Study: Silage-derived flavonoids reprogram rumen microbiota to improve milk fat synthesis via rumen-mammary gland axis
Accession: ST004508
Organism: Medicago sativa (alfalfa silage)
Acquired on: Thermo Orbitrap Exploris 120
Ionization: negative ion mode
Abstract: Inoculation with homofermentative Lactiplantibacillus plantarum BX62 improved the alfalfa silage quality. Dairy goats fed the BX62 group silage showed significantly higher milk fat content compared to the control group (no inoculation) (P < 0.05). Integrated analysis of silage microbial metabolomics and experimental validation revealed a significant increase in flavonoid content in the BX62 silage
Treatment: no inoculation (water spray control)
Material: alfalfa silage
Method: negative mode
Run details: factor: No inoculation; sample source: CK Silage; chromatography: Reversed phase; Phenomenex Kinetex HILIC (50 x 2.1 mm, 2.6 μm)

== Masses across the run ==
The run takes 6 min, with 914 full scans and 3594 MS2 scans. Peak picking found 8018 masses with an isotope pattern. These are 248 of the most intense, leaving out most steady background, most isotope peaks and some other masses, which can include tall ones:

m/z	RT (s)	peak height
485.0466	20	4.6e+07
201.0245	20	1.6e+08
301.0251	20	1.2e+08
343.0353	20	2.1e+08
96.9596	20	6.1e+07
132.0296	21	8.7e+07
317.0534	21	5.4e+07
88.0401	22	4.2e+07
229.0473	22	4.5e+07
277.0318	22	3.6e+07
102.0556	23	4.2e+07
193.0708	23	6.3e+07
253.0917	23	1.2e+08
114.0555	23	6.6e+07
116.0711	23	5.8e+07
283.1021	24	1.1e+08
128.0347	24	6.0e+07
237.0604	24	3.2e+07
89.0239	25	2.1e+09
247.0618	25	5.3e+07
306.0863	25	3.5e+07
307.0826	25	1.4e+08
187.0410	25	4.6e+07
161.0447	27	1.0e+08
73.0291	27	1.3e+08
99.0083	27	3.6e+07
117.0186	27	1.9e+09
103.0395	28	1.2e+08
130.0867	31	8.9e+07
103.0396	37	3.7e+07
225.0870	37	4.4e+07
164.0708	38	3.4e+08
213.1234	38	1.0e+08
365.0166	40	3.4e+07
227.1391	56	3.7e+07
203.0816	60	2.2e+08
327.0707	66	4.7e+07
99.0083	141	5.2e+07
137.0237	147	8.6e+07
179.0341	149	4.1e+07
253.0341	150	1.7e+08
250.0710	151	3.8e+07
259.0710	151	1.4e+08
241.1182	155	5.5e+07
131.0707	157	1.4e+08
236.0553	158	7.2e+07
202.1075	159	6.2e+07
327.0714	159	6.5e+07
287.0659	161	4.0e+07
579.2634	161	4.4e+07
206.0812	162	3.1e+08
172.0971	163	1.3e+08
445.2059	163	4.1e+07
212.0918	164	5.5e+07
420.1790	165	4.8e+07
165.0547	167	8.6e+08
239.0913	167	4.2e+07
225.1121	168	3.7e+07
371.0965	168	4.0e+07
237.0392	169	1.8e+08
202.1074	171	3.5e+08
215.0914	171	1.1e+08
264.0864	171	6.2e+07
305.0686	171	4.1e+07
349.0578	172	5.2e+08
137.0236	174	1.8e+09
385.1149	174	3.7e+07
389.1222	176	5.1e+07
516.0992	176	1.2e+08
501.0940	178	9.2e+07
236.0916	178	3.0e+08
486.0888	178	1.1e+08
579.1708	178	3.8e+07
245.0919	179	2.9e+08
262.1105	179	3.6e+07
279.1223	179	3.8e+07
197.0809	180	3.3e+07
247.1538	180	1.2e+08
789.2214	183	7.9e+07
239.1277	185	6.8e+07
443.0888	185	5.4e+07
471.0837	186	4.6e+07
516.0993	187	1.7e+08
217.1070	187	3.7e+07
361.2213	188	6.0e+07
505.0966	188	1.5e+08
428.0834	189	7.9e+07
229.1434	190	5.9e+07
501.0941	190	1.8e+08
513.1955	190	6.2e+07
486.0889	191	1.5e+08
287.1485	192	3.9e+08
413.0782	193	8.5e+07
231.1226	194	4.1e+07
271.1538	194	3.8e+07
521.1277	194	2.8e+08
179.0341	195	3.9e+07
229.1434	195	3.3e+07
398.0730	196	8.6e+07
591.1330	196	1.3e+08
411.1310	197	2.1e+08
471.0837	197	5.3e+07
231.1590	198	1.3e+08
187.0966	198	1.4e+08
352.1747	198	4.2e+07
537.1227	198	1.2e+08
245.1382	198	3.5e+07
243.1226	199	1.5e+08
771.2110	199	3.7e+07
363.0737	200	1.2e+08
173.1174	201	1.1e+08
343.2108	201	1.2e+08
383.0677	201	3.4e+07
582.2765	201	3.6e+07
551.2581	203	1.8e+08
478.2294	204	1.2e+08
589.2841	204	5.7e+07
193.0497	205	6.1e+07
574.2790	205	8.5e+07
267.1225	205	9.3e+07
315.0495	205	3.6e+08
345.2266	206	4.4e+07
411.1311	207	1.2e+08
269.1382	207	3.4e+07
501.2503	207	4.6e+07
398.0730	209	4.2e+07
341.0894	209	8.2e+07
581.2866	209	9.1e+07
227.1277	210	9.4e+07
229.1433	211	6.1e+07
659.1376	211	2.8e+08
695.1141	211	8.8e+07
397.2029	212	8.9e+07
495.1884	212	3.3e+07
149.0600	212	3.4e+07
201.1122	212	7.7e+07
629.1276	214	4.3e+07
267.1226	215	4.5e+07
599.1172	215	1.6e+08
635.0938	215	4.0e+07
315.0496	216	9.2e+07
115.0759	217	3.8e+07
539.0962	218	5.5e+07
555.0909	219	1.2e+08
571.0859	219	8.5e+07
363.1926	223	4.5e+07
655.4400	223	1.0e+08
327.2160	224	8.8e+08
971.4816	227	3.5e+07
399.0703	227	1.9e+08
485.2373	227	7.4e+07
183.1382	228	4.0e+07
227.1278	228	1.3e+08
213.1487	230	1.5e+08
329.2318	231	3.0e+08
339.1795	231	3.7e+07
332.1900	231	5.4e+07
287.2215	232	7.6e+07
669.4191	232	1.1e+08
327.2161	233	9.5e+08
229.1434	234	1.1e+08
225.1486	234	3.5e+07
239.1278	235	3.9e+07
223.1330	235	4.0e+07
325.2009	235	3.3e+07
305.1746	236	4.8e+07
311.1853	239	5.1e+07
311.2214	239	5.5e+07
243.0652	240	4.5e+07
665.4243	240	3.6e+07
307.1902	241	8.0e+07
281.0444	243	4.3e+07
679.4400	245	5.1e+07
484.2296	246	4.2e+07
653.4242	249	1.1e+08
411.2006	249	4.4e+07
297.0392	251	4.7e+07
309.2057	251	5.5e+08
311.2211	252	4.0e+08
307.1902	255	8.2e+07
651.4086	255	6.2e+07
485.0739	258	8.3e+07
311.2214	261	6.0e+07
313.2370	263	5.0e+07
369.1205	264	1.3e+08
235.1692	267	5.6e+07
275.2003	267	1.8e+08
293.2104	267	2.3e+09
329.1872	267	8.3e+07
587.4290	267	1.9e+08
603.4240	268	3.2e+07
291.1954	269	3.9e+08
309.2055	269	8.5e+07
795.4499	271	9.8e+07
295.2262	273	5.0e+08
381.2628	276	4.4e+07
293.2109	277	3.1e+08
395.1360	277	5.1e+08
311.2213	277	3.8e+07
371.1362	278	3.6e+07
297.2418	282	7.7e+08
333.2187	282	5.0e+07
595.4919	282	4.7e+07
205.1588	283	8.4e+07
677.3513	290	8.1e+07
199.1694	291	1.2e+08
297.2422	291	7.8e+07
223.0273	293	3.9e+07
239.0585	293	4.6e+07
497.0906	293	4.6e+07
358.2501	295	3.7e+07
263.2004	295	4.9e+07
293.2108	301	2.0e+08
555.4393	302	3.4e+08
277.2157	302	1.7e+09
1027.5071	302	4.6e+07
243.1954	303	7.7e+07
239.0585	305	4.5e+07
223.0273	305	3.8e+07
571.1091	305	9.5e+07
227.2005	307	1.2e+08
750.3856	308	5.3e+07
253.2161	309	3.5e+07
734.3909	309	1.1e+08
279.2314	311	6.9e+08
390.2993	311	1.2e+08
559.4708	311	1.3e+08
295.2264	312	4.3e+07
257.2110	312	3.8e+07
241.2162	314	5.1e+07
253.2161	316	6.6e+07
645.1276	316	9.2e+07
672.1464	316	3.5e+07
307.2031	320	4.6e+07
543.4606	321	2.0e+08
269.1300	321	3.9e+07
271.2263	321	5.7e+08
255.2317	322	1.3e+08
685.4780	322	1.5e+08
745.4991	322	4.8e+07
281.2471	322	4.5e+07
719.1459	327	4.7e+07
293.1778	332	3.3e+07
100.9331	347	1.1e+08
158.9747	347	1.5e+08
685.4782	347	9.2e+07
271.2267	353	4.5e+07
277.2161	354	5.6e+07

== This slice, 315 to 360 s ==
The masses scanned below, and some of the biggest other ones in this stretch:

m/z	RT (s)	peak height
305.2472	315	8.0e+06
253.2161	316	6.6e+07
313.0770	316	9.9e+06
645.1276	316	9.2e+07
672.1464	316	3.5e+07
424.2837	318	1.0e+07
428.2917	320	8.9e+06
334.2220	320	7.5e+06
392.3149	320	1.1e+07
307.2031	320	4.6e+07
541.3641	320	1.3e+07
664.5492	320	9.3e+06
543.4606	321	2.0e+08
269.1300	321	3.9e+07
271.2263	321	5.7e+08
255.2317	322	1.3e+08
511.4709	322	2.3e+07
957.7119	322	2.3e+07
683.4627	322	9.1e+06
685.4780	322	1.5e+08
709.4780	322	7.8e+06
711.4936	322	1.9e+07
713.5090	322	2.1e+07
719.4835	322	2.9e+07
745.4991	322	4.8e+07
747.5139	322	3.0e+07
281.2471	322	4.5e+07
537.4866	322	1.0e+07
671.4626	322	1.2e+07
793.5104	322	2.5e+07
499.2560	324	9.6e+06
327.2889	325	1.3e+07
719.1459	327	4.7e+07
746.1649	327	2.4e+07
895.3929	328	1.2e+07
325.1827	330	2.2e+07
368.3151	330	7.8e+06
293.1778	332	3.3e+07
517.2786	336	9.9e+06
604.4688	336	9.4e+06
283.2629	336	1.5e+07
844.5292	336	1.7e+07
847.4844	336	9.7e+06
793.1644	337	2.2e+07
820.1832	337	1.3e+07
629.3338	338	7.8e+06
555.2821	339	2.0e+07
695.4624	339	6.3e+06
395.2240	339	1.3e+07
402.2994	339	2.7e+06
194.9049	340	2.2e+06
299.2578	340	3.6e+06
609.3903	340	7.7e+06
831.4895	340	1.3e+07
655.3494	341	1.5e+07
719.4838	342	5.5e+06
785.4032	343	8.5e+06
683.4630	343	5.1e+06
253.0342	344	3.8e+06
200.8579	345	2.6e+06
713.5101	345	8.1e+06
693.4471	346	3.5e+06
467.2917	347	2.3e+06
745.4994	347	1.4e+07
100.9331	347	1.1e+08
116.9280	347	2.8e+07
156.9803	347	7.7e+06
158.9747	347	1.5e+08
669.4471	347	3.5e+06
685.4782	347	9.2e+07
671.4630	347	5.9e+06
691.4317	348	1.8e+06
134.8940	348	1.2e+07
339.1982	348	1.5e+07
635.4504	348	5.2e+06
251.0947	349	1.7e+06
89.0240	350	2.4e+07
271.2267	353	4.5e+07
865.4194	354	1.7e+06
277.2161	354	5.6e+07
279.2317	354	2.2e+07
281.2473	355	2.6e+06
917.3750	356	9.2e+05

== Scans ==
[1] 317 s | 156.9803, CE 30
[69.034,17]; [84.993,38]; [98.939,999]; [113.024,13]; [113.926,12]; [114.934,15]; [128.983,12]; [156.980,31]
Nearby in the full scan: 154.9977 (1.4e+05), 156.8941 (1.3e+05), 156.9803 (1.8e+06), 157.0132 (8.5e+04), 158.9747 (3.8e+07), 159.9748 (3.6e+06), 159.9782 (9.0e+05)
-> Likely inorganic or metal-containing ion. (p = 0.80)

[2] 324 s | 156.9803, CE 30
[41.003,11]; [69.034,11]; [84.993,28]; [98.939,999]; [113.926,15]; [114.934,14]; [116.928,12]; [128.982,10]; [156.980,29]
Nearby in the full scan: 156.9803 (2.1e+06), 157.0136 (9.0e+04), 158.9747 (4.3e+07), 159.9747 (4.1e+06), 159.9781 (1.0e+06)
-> Likely inorganic or metal-containing ion. (p = 0.80)

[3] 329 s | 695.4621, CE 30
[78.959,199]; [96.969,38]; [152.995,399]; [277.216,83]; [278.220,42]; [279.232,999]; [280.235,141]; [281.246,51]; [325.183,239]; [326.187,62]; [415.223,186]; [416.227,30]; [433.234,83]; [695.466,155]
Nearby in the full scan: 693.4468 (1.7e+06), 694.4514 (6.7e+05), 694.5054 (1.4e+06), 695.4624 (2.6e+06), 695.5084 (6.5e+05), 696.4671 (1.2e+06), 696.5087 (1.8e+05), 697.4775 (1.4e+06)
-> Level 3: PA 18:2_18:2 | C39H69O8P | [M-H]-. Chain lengths come from the fragments; sn-positions and double-bond positions are open.
Peaks: 78.959 = O3P- | 152.995 = C3H6O5P- | 277.216 = C18H29O2- | 279.232 = C18H31O2- | 281.246 = C18H33O2- | 415.223 = C21H36O6P- | 433.234 = C21H38O7P- | 695.466 = precursor

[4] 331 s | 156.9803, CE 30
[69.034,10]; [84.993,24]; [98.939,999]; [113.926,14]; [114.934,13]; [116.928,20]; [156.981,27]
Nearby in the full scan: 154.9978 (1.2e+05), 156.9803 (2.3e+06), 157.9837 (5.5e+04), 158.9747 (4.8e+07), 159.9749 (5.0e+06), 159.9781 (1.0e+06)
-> Likely inorganic or metal-containing ion. (p = 0.80)

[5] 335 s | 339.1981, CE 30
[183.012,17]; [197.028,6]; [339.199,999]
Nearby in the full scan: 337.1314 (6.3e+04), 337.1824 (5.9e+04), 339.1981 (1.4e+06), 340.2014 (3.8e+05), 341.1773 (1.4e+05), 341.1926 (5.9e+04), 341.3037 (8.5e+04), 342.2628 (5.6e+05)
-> Ion C19H31O3S-, likely [M-H]- of C19H32O3S; structure open. (p = 0.95). Likely class: Benzene and substituted derivatives.
Peaks: 183.012 = C8H7O3S- | 339.199 = precursor

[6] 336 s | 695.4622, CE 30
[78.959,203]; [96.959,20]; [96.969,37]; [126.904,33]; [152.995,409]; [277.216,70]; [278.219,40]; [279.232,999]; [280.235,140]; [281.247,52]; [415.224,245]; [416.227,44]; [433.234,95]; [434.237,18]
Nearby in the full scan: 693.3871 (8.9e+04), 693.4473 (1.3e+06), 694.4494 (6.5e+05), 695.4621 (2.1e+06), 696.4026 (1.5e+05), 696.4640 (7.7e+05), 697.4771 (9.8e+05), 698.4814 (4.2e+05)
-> phosphatidic acid; PA 18:2_18:2; C39H69O8P; [M-H]-.
Peaks: 78.959 = O3P- | 152.995 = C3H6O5P- | 277.216 = C18H29O2- | 279.232 = C18H31O2- | 281.247 = C18H33O2- | 415.224 = C21H36O6P- | 433.234 = C21H38O7P-

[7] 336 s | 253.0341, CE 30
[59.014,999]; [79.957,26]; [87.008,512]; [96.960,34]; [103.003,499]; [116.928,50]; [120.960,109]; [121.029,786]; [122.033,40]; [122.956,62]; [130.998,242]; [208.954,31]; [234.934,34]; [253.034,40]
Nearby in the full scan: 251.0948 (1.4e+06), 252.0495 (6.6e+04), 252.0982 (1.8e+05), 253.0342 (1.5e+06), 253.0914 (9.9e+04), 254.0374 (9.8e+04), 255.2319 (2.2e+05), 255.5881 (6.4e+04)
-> The ion is C11H9O7-. (p = 1.00). Likely class: Benzene and substituted derivatives.
Peaks: 59.014 = C2H3O2- | 87.008 = C3H3O3- | 103.003 = C3H3O4- | 121.029 = C7H5O2- | 130.998 = C4H3O5- | 253.034 = precursor

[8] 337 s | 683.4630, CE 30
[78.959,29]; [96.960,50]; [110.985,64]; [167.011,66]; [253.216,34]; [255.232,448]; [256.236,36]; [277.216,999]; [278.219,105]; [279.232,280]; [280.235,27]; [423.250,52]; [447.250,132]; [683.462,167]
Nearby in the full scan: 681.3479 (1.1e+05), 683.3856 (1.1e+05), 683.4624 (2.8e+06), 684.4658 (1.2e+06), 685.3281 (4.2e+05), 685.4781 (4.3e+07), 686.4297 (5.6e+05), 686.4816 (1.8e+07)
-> Level 3: C38H69O8P | [M-H]- | *OCC(COP(=O)(O)OC)O* with * = 2 chains, 34:3 in total or isomer. Sum composition; the individual chains are not resolved.
Peaks: 110.985 = CH4O4P- | 167.011 = C4H8O5P- | 255.232 = C16H31O2- | 277.216 = C18H29O2- | 683.462 = precursor

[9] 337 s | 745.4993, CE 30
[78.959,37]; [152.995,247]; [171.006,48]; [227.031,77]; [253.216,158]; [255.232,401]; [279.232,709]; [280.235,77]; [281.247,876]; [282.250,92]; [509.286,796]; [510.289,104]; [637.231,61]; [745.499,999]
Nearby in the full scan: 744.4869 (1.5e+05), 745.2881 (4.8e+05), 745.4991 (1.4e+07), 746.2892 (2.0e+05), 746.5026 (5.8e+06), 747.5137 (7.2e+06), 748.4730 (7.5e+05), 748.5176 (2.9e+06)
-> Lipid: PG 34:2 (C40H75O10P, [M-H]-). Sum composition; the individual chains are not resolved.
Peaks: 78.959 = O3P- | 152.995 = C3H6O5P- | 171.006 = C3H8O6P- | 227.031 = C6H12O7P- | 253.216 = C16H29O2- | 255.232 = C16H31O2- | 279.232 = C18H31O2- | 281.247 = C18H33O2- | 509.286 = C24H46O9P- | 745.499 = precursor

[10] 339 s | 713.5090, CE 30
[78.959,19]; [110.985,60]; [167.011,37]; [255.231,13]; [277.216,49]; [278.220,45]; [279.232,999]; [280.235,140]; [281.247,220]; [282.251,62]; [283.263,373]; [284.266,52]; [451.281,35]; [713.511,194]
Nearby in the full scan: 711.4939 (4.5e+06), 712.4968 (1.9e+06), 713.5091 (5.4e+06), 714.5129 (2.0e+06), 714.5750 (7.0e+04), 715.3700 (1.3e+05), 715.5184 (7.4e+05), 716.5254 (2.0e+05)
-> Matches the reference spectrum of *OCC(COP(=O)(O)OC)O* with * = 2 chains, 36:2 in total: C40H75O8P, ion [M-H]-. Only the total of carbons and double bonds is known.
Peaks: 110.985 = CH4O4P- | 167.011 = C4H8O5P- | 279.232 = C18H31O2- | 281.247 = C18H33O2- | 283.263 = C18H35O2- | 713.511 = precursor

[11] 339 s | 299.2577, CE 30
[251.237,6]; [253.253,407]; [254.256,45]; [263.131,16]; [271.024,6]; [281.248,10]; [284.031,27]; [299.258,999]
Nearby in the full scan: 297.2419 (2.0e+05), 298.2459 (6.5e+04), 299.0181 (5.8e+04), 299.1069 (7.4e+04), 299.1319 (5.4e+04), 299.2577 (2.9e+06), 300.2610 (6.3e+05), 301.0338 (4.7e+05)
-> The ion is C18H35O3-. (p = 1.00). Likely class: Fatty Acyls.
Peaks: 253.253 = C17H33O- loss of CH2O2 | 299.258 = precursor

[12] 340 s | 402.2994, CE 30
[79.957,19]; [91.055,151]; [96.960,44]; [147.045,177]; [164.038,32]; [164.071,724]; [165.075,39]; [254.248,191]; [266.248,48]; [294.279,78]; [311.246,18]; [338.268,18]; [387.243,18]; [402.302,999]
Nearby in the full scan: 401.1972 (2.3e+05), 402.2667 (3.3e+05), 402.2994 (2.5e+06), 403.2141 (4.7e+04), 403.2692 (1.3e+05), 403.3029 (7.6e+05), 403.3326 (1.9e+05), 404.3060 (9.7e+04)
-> Tentative: FA 16:0 amide of phenylalanine (C25H41NO3, [M-H]-). Branching and the place of the chain on the backbone are not determined. (N-acyl amide).
Peaks: 91.055 = C7H7- | 147.045 = C9H7O2- | 164.071 = C9H10NO2- | 254.248 = C16H32NO- | 266.248 = C17H32NO- | 402.302 = precursor

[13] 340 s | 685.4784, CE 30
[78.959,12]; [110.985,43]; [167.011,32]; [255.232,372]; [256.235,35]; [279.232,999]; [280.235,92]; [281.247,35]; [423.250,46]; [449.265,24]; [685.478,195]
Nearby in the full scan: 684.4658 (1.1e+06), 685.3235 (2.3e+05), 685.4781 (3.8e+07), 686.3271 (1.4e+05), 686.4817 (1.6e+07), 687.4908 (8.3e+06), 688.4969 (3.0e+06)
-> Ion C38H70O8P-, likely [M-H]- of C38H71O8P; structure open. (p = 1.00). Likely class: Glycerophospholipids.
Chance of each structure for C38H71O8P [M-H]-: CCCCCC=CCC=CCCCCCCCC(=O)OCC(COP(=O)(O)OC)OC(=O)CCCCCCCCCCCCCCC (in silico) (0.13) | CCCCCCC=CCCCCCCCC(=O)OCC(COP(=O)(O)OC)OC(=O)CCCCCCCC=CCCCCCCCC (0.11) | CCCCCCCC=CCCCCCCCC(=O)OCC(COP(=O)(O)OC)OC(=O)CCCCCCCC=CCCCCCCC (0.04) | something else (0.72)
Peaks: 110.985 = CH4O4P- | 255.232 = C16H31O2- | 279.232 = C18H31O2- | 423.250 = C20H40O7P- | 685.478 = precursor

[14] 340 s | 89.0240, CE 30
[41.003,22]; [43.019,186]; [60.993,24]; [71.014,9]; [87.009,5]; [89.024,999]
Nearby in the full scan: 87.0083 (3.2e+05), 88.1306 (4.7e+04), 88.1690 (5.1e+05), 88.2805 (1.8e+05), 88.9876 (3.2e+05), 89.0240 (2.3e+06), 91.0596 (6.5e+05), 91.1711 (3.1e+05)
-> The ion is C3H5O3-. May be an in-source fragment. (p = 1.00).
Peaks: 41.003 = C2HO- loss of CH4O2 | 43.019 = C2H3O- loss of CH2O2 | 60.993 = CHO3- loss of C2H4 | 71.014 = C3H3O2- loss of H2O | 89.024 = precursor

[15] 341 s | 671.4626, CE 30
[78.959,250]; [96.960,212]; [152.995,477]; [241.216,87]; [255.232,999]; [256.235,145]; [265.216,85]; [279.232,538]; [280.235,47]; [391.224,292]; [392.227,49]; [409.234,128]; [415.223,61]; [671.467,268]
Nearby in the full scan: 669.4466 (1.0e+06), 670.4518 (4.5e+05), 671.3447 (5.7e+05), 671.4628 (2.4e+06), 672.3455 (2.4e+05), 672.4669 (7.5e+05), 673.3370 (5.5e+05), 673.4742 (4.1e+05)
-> Level 3: PA 16:0_18:2 | C37H69O8P | [M-H]-.
Peaks: 78.959 = O3P- | 152.995 = C3H6O5P- | 241.216 = C15H29O2- | 255.232 = C16H31O2- | 265.216 = C17H29O2- | 279.232 = C18H31O2- | 391.224 = C19H36O6P- | 409.234 = C19H38O7P- | 415.223 = C21H36O6P- | 671.467 = precursor

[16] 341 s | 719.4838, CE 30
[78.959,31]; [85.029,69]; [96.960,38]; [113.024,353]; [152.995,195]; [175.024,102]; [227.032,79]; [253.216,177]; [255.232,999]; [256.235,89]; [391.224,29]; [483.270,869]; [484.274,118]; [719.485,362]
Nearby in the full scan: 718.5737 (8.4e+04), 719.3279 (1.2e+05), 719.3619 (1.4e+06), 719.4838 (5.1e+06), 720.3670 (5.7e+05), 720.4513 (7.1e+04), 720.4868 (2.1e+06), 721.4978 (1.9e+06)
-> PG 16:0_16:1, C38H73O10P, [M-H]-; phosphatidylglycerol (or its isomer BMP) by its class-specific fragments. Chain lengths come from the fragments; sn-positions and double-bond positions are open.
Peaks: 85.029 = C4H5O2- | 113.024 = C5H5O3- | 152.995 = C3H6O5P- | 175.024 = C6H7O6- | 227.032 = C6H12O7P- | 253.216 = C16H29O2- | 255.232 = C16H31O2- | 483.270 = C22H44O9P- | 719.485 = precursor

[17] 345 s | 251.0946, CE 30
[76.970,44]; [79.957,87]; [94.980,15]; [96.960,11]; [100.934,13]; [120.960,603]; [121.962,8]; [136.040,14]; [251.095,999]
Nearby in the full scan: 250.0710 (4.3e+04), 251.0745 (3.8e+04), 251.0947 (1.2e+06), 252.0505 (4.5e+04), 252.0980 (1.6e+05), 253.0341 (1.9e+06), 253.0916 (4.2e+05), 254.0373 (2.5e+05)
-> Tentatively 2-octoxy-2-oxoethanesulfonic acid, CCCCCCCCOC(=O)CS(=O)(=O)O or a related isomer (C10H20O5S, [M-H]-). (p = 0.50). Likely class: Organic sulfonic acids and derivatives.
Chance of each structure for C10H20O5S [M-H]-: 2-octoxy-2-oxoethanesulfonic acid, CCCCCCCCOC(=O)CS(=O)(=O)O (0.29) | 2-(6-methylheptoxy)-2-oxoethanesulfonic acid, CC(C)CCCCCOC(=O)CS(=O)(=O)O (0.06) | CCCCC(CC)COC(=O)CS(=O)(=O)O (in silico) (0.05) | something else (0.60)
Peaks: 76.970 = CHO2S- | 120.960 = C2HO4S- | 251.095 = precursor

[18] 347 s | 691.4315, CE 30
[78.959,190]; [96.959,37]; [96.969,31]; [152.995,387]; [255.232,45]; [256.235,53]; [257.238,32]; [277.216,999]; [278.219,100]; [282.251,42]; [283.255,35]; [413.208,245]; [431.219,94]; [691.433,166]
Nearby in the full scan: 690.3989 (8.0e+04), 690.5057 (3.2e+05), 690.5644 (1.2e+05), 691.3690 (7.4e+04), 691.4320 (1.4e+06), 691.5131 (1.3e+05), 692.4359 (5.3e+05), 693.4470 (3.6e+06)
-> Lipid: PA 18:3_18:3 (C39H65O8P, [M-H]-). Chain lengths come from the fragments; sn-positions and double-bond positions are open.
Peaks: 78.959 = O3P- | 152.995 = C3H6O5P- | 255.232 = C16H31O2- | 277.216 = C18H29O2- | 413.208 = C21H34O6P- | 431.219 = C21H36O7P- | 691.433 = precursor

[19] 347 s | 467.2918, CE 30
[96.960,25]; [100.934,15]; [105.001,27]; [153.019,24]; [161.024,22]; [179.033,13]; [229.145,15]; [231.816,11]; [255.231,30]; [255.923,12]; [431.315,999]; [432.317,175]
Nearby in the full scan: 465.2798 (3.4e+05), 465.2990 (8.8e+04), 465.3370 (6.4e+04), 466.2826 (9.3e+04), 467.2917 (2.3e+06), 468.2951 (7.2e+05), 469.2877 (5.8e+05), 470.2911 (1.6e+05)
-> Ion C27H44ClO4-, likely [M+Cl]- of C27H44O4; structure open. (p = 0.86). Likely class: Cinnamic acids and derivatives. This ion alone may not settle the call.
Peaks: 431.315 = C27H43O4- loss of HCl

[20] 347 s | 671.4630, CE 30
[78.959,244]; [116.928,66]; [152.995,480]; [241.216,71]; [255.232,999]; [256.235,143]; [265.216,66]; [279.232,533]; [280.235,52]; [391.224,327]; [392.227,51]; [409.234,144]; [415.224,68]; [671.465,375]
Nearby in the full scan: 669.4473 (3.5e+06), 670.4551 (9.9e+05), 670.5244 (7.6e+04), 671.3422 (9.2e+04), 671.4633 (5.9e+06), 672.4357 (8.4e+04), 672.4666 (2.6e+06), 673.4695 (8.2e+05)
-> Level 3: PA 16:0_18:2 | C37H69O8P | [M-H]-. Chain lengths come from the fragments; sn-positions and double-bond positions are open.
Peaks: 78.959 = O3P- | 152.995 = C3H6O5P- | 241.216 = C15H29O2- | 255.232 = C16H31O2- | 265.216 = C17H29O2- | 279.232 = C18H31O2- | 391.224 = C19H36O6P- | 409.234 = C19H38O7P- | 415.224 = C21H36O6P- | 671.465 = precursor

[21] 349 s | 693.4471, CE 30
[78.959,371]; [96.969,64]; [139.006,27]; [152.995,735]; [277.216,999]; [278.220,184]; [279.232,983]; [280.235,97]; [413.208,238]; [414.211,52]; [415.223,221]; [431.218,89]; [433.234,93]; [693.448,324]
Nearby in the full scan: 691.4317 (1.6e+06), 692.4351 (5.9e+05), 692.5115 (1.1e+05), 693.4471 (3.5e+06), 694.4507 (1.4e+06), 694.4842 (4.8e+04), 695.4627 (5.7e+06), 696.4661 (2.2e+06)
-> Best ion formula, uncertain: C37H67NaO8P-. This ion alone may not settle the call. (p = 0.81).
Peaks: 78.959 = O3P- | 96.969 = H2O4P- | 277.216 = C18H29O2- | 279.232 = C18H31O2- | 413.208 = C21H34O6P- | 415.223 = C21H36O6P- | 431.218 = C21H36O7P- | 433.234 = C21H38O7P- | 693.448 = precursor

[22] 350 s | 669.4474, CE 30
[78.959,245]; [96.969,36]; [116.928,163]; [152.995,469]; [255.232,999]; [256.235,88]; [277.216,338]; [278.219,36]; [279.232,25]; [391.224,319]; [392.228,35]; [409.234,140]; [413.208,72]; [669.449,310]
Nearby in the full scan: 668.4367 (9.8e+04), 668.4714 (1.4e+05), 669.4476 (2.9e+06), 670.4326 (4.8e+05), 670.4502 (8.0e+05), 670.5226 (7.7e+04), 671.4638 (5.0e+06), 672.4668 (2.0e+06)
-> Lipid: PA 16:0_18:3 (C37H67O8P, [M-H]-). Double-bond positions are not determined.
Peaks: 78.959 = O3P- | 152.995 = C3H6O5P- | 255.232 = C16H31O2- | 277.216 = C18H29O2- | 391.224 = C19H36O6P- | 409.234 = C19H38O7P- | 413.208 = C21H34O6P- | 669.449 = precursor

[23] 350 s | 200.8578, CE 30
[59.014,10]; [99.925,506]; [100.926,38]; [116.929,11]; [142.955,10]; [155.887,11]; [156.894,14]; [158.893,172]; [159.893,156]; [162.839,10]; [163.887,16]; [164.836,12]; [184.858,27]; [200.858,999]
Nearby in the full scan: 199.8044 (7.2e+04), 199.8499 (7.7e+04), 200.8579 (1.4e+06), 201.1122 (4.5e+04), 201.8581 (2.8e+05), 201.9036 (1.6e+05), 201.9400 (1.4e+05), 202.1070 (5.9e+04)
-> Likely inorganic or metal-containing ion. (p = 0.80)

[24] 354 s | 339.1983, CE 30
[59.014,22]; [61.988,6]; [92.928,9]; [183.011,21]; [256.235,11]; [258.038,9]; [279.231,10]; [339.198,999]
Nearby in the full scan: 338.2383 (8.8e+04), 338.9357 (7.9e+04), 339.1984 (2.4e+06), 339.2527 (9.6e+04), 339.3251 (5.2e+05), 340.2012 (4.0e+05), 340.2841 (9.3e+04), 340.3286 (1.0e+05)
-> Best ion formula, uncertain: C19H31O3S-. A better scan would help confirm this. (p = 0.86).
Peaks: 59.014 = C2H3O2- | 183.011 = C8H7O3S- | 279.231 = C18H31O2- loss of COS | 339.198 = precursor

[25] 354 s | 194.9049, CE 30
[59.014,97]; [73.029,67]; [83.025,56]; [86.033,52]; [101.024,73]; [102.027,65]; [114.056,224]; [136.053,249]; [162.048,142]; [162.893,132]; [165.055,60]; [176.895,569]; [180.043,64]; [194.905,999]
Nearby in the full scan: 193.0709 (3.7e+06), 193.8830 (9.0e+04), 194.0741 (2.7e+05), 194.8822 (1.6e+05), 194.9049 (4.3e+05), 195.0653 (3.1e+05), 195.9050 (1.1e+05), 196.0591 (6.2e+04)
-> Likely inorganic or metal-containing ion. A better scan would help confirm this. (p = 0.78) The spectrum may be mixed.

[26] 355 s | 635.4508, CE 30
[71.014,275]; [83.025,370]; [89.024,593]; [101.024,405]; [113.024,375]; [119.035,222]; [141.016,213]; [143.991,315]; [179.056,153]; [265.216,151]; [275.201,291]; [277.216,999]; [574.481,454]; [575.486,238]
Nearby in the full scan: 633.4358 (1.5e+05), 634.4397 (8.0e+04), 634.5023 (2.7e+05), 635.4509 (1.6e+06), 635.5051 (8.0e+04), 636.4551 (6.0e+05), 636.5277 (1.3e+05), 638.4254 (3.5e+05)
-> Best ion formula, uncertain: C37H63O8-. A better scan would help confirm this. (p = 0.71).
Peaks: 71.014 = C3H3O2- | 89.024 = C3H5O3- | 101.024 = C4H5O3- | 113.024 = C5H5O3- | 119.035 = C4H7O4- | 179.056 = C6H11O6- | 265.216 = C17H29O2- | 275.201 = C18H27O2- | 277.216 = C18H29O2-

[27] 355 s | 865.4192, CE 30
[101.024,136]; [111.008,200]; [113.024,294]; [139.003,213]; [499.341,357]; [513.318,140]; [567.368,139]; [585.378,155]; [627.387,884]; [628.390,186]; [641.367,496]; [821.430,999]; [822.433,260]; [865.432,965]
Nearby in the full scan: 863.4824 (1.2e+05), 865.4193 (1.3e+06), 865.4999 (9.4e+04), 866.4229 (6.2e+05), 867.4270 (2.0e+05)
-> Best ion formula, uncertain: C44H65O17-. (p = 0.81).
Peaks: 101.024 = C4H5O3- | 111.008 = C5H3O3- | 113.024 = C5H5O3- | 499.341 = C31H47O5- | 567.368 = C35H51O6- | 585.378 = C35H53O7- | 627.387 = C37H55O8- | 641.367 = C37H53O9- | 821.430 = C43H65O15- loss of CO2

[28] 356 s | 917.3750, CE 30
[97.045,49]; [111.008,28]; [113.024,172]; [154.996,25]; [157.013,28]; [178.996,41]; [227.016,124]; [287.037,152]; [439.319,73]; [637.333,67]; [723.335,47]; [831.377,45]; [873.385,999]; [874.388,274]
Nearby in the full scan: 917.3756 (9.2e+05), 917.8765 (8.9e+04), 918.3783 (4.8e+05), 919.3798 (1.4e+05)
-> Ion C44H62NaO19-, likely [M+Na-2H]- of C44H64O19; structure open. This ion alone may not settle the call. (p = 0.84).
Peaks: 113.024 = C5H5O3- | 178.996 = C6H4NaO5- | 227.016 = C7H8NaO7- | 287.037 = C9H12NaO9- | 439.319 = C29H43O3- | 637.333 = C35H50NaO9- | 873.385 = C43H62NaO17- loss of CO2

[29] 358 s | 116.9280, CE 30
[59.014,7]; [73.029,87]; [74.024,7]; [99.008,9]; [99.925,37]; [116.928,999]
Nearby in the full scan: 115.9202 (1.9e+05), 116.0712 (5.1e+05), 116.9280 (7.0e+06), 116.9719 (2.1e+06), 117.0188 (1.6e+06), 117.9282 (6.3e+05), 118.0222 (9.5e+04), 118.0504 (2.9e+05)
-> Unknown.

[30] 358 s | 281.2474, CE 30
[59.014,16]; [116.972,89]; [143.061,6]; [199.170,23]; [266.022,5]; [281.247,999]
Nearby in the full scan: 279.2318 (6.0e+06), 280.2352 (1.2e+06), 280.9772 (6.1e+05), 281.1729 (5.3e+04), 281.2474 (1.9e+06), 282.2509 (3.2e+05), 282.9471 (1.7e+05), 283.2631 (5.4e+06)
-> The ion is C18H33O2-. May be an in-source fragment.

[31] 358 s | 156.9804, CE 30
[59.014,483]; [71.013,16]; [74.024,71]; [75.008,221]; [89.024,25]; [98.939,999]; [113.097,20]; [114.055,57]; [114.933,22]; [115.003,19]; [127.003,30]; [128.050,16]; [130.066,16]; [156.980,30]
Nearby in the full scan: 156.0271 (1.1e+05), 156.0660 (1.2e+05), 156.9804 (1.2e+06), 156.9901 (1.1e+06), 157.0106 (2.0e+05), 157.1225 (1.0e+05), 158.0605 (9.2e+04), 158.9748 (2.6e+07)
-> Likely inorganic or metal-containing ion. A better scan would help confirm this. (p = 0.78) The spectrum may be mixed.

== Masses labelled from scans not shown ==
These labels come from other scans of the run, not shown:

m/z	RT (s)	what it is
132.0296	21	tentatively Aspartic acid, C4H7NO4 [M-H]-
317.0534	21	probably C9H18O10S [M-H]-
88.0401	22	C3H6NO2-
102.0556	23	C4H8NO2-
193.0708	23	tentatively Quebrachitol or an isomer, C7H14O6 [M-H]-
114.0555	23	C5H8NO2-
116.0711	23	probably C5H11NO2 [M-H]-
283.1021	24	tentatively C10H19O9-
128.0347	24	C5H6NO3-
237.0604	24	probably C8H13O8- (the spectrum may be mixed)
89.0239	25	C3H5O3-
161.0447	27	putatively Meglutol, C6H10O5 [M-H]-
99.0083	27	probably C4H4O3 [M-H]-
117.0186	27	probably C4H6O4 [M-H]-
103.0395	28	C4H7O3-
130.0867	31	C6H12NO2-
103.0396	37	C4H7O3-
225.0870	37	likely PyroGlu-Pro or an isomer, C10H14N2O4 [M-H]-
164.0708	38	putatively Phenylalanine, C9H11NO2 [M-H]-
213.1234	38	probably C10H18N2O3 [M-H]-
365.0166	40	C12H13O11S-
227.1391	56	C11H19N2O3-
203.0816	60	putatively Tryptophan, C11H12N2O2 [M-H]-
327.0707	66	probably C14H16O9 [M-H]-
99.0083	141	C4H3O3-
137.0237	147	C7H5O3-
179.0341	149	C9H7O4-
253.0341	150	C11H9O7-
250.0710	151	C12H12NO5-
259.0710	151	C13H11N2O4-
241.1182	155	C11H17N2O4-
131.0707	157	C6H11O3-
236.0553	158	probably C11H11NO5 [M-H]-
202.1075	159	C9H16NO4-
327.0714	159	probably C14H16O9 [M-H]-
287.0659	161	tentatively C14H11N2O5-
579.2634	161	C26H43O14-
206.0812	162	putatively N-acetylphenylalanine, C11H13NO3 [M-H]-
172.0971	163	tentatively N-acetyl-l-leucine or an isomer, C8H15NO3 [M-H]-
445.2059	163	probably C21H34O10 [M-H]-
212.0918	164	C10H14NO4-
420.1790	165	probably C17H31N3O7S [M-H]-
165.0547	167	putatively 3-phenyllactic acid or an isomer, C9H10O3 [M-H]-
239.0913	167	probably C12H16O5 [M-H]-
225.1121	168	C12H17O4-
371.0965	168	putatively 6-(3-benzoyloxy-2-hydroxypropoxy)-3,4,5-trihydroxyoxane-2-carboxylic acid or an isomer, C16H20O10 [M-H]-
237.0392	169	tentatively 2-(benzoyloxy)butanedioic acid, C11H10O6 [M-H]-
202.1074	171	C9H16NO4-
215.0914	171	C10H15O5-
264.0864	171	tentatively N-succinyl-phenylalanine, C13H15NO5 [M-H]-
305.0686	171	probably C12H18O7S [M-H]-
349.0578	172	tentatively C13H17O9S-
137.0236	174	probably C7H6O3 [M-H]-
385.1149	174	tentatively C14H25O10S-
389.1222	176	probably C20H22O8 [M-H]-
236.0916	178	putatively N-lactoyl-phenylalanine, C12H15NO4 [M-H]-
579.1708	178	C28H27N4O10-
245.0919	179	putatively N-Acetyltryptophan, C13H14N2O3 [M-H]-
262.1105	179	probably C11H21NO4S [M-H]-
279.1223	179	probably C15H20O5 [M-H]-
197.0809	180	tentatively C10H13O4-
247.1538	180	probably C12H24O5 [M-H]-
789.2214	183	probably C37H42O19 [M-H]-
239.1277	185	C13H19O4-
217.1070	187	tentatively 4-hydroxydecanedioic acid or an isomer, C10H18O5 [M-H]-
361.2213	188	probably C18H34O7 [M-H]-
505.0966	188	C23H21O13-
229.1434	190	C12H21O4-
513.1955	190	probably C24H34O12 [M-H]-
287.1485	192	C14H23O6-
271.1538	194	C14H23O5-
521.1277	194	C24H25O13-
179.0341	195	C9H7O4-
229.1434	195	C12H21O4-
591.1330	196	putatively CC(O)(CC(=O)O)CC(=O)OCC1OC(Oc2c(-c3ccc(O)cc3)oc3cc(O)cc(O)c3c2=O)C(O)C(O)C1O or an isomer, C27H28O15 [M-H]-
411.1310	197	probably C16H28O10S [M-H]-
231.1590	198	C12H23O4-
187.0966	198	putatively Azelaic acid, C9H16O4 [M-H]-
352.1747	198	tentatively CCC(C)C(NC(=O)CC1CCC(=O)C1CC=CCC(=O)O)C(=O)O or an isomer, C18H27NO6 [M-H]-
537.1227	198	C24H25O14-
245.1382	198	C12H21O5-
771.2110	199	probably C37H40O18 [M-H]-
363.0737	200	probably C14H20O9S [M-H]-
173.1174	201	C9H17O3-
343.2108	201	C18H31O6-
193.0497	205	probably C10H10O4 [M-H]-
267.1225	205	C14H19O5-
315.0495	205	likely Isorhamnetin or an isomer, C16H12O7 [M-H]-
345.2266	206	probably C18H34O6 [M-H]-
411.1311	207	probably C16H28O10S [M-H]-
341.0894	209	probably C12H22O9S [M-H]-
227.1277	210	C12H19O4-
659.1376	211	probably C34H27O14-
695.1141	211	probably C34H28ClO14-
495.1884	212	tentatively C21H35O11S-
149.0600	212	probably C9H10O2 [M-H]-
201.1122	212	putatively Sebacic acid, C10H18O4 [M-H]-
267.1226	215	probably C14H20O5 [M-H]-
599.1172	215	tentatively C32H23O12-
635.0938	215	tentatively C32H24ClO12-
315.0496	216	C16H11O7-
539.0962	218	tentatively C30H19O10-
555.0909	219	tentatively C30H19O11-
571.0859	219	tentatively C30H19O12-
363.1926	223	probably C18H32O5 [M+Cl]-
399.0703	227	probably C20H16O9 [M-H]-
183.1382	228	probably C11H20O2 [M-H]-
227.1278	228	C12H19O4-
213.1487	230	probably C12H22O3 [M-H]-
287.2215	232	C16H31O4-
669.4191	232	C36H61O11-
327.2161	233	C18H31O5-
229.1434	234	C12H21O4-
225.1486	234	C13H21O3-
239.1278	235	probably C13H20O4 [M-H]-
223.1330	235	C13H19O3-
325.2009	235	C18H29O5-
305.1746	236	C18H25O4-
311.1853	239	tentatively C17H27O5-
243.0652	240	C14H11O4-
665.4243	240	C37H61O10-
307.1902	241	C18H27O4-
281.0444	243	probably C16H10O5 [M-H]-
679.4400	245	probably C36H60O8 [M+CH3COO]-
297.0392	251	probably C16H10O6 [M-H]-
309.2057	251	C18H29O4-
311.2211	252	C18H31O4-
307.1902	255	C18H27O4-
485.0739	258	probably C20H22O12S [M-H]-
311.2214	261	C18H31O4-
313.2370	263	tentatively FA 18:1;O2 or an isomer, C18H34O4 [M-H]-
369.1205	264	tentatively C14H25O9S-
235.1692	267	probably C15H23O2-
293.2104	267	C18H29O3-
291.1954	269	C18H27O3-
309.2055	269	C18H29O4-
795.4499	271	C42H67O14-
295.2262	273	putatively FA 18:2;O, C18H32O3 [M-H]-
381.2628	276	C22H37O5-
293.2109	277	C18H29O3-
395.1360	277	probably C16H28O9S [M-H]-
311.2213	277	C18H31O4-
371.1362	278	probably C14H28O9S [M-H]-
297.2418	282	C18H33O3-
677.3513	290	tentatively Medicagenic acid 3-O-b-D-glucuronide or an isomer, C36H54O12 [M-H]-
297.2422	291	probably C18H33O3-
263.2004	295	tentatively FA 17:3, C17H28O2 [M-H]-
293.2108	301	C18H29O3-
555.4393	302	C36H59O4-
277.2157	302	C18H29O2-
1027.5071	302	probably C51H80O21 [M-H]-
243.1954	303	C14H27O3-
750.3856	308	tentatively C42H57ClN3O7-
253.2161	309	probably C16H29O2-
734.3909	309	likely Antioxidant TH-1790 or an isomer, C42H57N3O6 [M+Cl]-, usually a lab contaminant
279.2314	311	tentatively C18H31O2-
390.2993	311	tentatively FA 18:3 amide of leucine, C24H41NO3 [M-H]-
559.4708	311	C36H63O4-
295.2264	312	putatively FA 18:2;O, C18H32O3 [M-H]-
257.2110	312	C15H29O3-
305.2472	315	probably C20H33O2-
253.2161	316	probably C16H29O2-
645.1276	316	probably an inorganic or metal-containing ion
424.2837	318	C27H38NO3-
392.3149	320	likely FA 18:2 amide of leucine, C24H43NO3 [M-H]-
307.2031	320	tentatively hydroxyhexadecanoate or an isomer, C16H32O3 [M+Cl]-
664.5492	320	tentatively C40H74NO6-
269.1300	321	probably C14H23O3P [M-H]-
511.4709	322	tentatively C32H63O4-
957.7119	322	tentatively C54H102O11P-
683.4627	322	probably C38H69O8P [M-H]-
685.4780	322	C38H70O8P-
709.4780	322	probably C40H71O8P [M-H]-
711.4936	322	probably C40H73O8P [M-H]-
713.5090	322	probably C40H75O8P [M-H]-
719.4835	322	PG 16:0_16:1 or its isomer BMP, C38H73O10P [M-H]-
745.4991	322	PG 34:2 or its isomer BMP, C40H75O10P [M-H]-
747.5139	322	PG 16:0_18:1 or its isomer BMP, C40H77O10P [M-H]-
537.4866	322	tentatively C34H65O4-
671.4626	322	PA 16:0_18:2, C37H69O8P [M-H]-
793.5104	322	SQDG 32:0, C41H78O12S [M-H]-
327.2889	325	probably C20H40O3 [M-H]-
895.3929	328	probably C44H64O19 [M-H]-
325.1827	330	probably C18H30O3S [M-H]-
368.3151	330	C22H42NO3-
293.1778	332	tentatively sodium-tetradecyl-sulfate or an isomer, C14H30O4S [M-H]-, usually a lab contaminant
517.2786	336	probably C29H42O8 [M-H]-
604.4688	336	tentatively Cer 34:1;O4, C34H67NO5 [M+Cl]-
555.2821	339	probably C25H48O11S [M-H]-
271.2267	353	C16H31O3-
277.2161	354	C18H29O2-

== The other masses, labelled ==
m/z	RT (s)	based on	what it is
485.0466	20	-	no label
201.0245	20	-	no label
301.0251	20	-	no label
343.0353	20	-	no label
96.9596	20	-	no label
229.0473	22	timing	probably [M+Cl]- of the molecule that gives 193.0708 (tentatively Quebrachitol or an isomer)
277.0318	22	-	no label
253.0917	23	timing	probably [M+CH3COO]- of the molecule that gives 193.0708 (tentatively Quebrachitol or an isomer)
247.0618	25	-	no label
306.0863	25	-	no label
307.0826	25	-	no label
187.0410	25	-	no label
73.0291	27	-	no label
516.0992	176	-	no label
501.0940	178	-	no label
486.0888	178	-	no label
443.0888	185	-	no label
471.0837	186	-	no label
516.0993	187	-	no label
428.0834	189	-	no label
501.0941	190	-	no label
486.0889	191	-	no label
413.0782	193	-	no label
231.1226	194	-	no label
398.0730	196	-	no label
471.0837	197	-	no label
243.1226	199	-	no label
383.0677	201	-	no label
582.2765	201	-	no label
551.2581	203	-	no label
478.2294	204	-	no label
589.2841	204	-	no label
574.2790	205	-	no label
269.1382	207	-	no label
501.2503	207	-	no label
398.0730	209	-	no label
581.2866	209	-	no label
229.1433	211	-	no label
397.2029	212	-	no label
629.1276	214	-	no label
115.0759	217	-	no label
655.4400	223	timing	probably [2M-H]- of the molecule that gives 363.1926 (C18H32O5)
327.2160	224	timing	probably [M-H]- of the molecule that gives 363.1926 (C18H32O5)
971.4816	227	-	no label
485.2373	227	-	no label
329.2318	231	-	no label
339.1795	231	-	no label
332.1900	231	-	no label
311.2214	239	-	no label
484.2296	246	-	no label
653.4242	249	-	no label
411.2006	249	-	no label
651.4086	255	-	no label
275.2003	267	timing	probably [M-H-H2O]- of the molecule that gives 293.2104 (C18H30O3)
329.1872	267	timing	probably [M+Cl]- of the molecule that gives 293.2104 (C18H30O3)
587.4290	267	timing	probably [2M-H]- of the molecule that gives 293.2104 (C18H30O3)
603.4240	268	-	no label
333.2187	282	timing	probably [M+Cl]- of the molecule that gives 297.2418 (C18H34O3)
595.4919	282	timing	probably [2M-H]- of the molecule that gives 297.2418 (C18H34O3)
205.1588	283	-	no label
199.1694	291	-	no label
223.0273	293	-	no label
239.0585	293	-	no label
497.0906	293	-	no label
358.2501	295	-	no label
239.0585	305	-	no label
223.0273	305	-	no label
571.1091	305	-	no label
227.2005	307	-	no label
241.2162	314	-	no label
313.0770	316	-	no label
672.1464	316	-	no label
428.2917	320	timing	probably [M+Cl]- of the molecule that gives 392.3149 (likely FA 18:2 amide of leucine)
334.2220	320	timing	probably [M+NO3]- of the molecule that gives 307.2031 (tentatively hydroxyhexadecanoate or an isomer)
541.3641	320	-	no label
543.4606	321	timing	probably [2M-H]- of the molecule that gives 307.2031 (tentatively hydroxyhexadecanoate or an isomer)
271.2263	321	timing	probably [M-H]- of the molecule that gives 307.2031 (tentatively hydroxyhexadecanoate or an isomer)
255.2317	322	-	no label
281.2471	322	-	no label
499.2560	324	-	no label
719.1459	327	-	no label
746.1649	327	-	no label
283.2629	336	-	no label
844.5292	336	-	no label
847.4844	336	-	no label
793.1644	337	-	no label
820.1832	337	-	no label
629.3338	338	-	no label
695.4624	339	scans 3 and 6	PA 18:2_18:2, C39H69O8P [M-H]-
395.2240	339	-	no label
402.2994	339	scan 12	tentatively FA 16:0 amide of phenylalanine or an isomer, C25H41NO3 [M-H]-
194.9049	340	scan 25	probably an inorganic or metal-containing ion
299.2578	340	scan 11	C18H35O3-
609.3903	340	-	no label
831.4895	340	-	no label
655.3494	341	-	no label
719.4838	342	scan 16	PG 16:0_16:1 or its isomer BMP, C38H73O10P [M-H]-
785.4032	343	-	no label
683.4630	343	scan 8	probably C38H69O8P [M-H]-
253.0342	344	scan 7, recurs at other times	C11H9O7- (perhaps background, or a peak's tail)
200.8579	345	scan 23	probably an inorganic or metal-containing ion
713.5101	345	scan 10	probably C40H75O8P [M-H]-
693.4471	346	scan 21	tentatively C37H67NaO8P-
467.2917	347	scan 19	probably C27H44O4 [M+Cl]-
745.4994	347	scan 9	PG 34:2 or its isomer BMP, C40H75O10P [M-H]-
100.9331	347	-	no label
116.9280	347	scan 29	no label
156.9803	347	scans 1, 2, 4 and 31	probably an inorganic or metal-containing ion
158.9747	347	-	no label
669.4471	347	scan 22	PA 16:0_18:3, C37H67O8P [M-H]-
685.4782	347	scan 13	probably C38H71O8P [M-H]-
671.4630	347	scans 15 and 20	PA 16:0_18:2, C37H69O8P [M-H]-
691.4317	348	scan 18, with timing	PA 18:3_18:3, C39H65O8P [M-H]-, though it may just be [M+Na-2H]- of the molecule that gives 669.4471 (PA 16:0_18:3)
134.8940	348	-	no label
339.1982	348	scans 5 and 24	probably C19H32O3S [M-H]-
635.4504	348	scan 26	tentatively C37H63O8-
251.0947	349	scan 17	tentatively 2-octoxy-2-oxoethanesulfonic acid or an isomer, C10H20O5S [M-H]-, usually a lab contaminant
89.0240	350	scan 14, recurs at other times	C3H5O3- (perhaps background, or a peak's tail)
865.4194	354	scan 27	tentatively C44H65O17-
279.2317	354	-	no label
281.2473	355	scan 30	probably C18H33O2-
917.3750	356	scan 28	probably C44H64O19 [M+Na-2H]-

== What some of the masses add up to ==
- At 23 s, 3 masses probably come from one molecule, tentatively Quebrachitol or an isomer (C7H14O6): 193.0708 [M-H]-, 253.0917 [M+CH3COO]- and 229.0473 [M+Cl]-.
- At 223 s, 3 masses probably come from one molecule, C18H32O5: 363.1926 [M+Cl]-, 327.2160 [M-H]- and 655.4400 [2M-H]-.
- At 267 s, 4 masses probably come from one molecule, C18H30O3: 293.2104 [M-H]-, 329.1872 [M+Cl]-, 275.2003 [M-H-H2O]- and 587.4290 [2M-H]-.
- At 282 s, 3 masses probably come from one molecule, C18H34O3: 297.2418 [M-H]-, 333.2187 [M+Cl]- and 595.4919 [2M-H]-.
- At 320 s, 2 masses probably come from one molecule, likely FA 18:2 amide of leucine (C24H43NO3): 392.3149 [M-H]- and 428.2917 [M+Cl]-.
- At 320 s, 4 masses probably come from one molecule, tentatively hydroxyhexadecanoate or an isomer (C16H32O3): 307.2031 [M+Cl]-, 271.2263 [M-H]-, 334.2220 [M+NO3]- and 543.4606 [2M-H]-.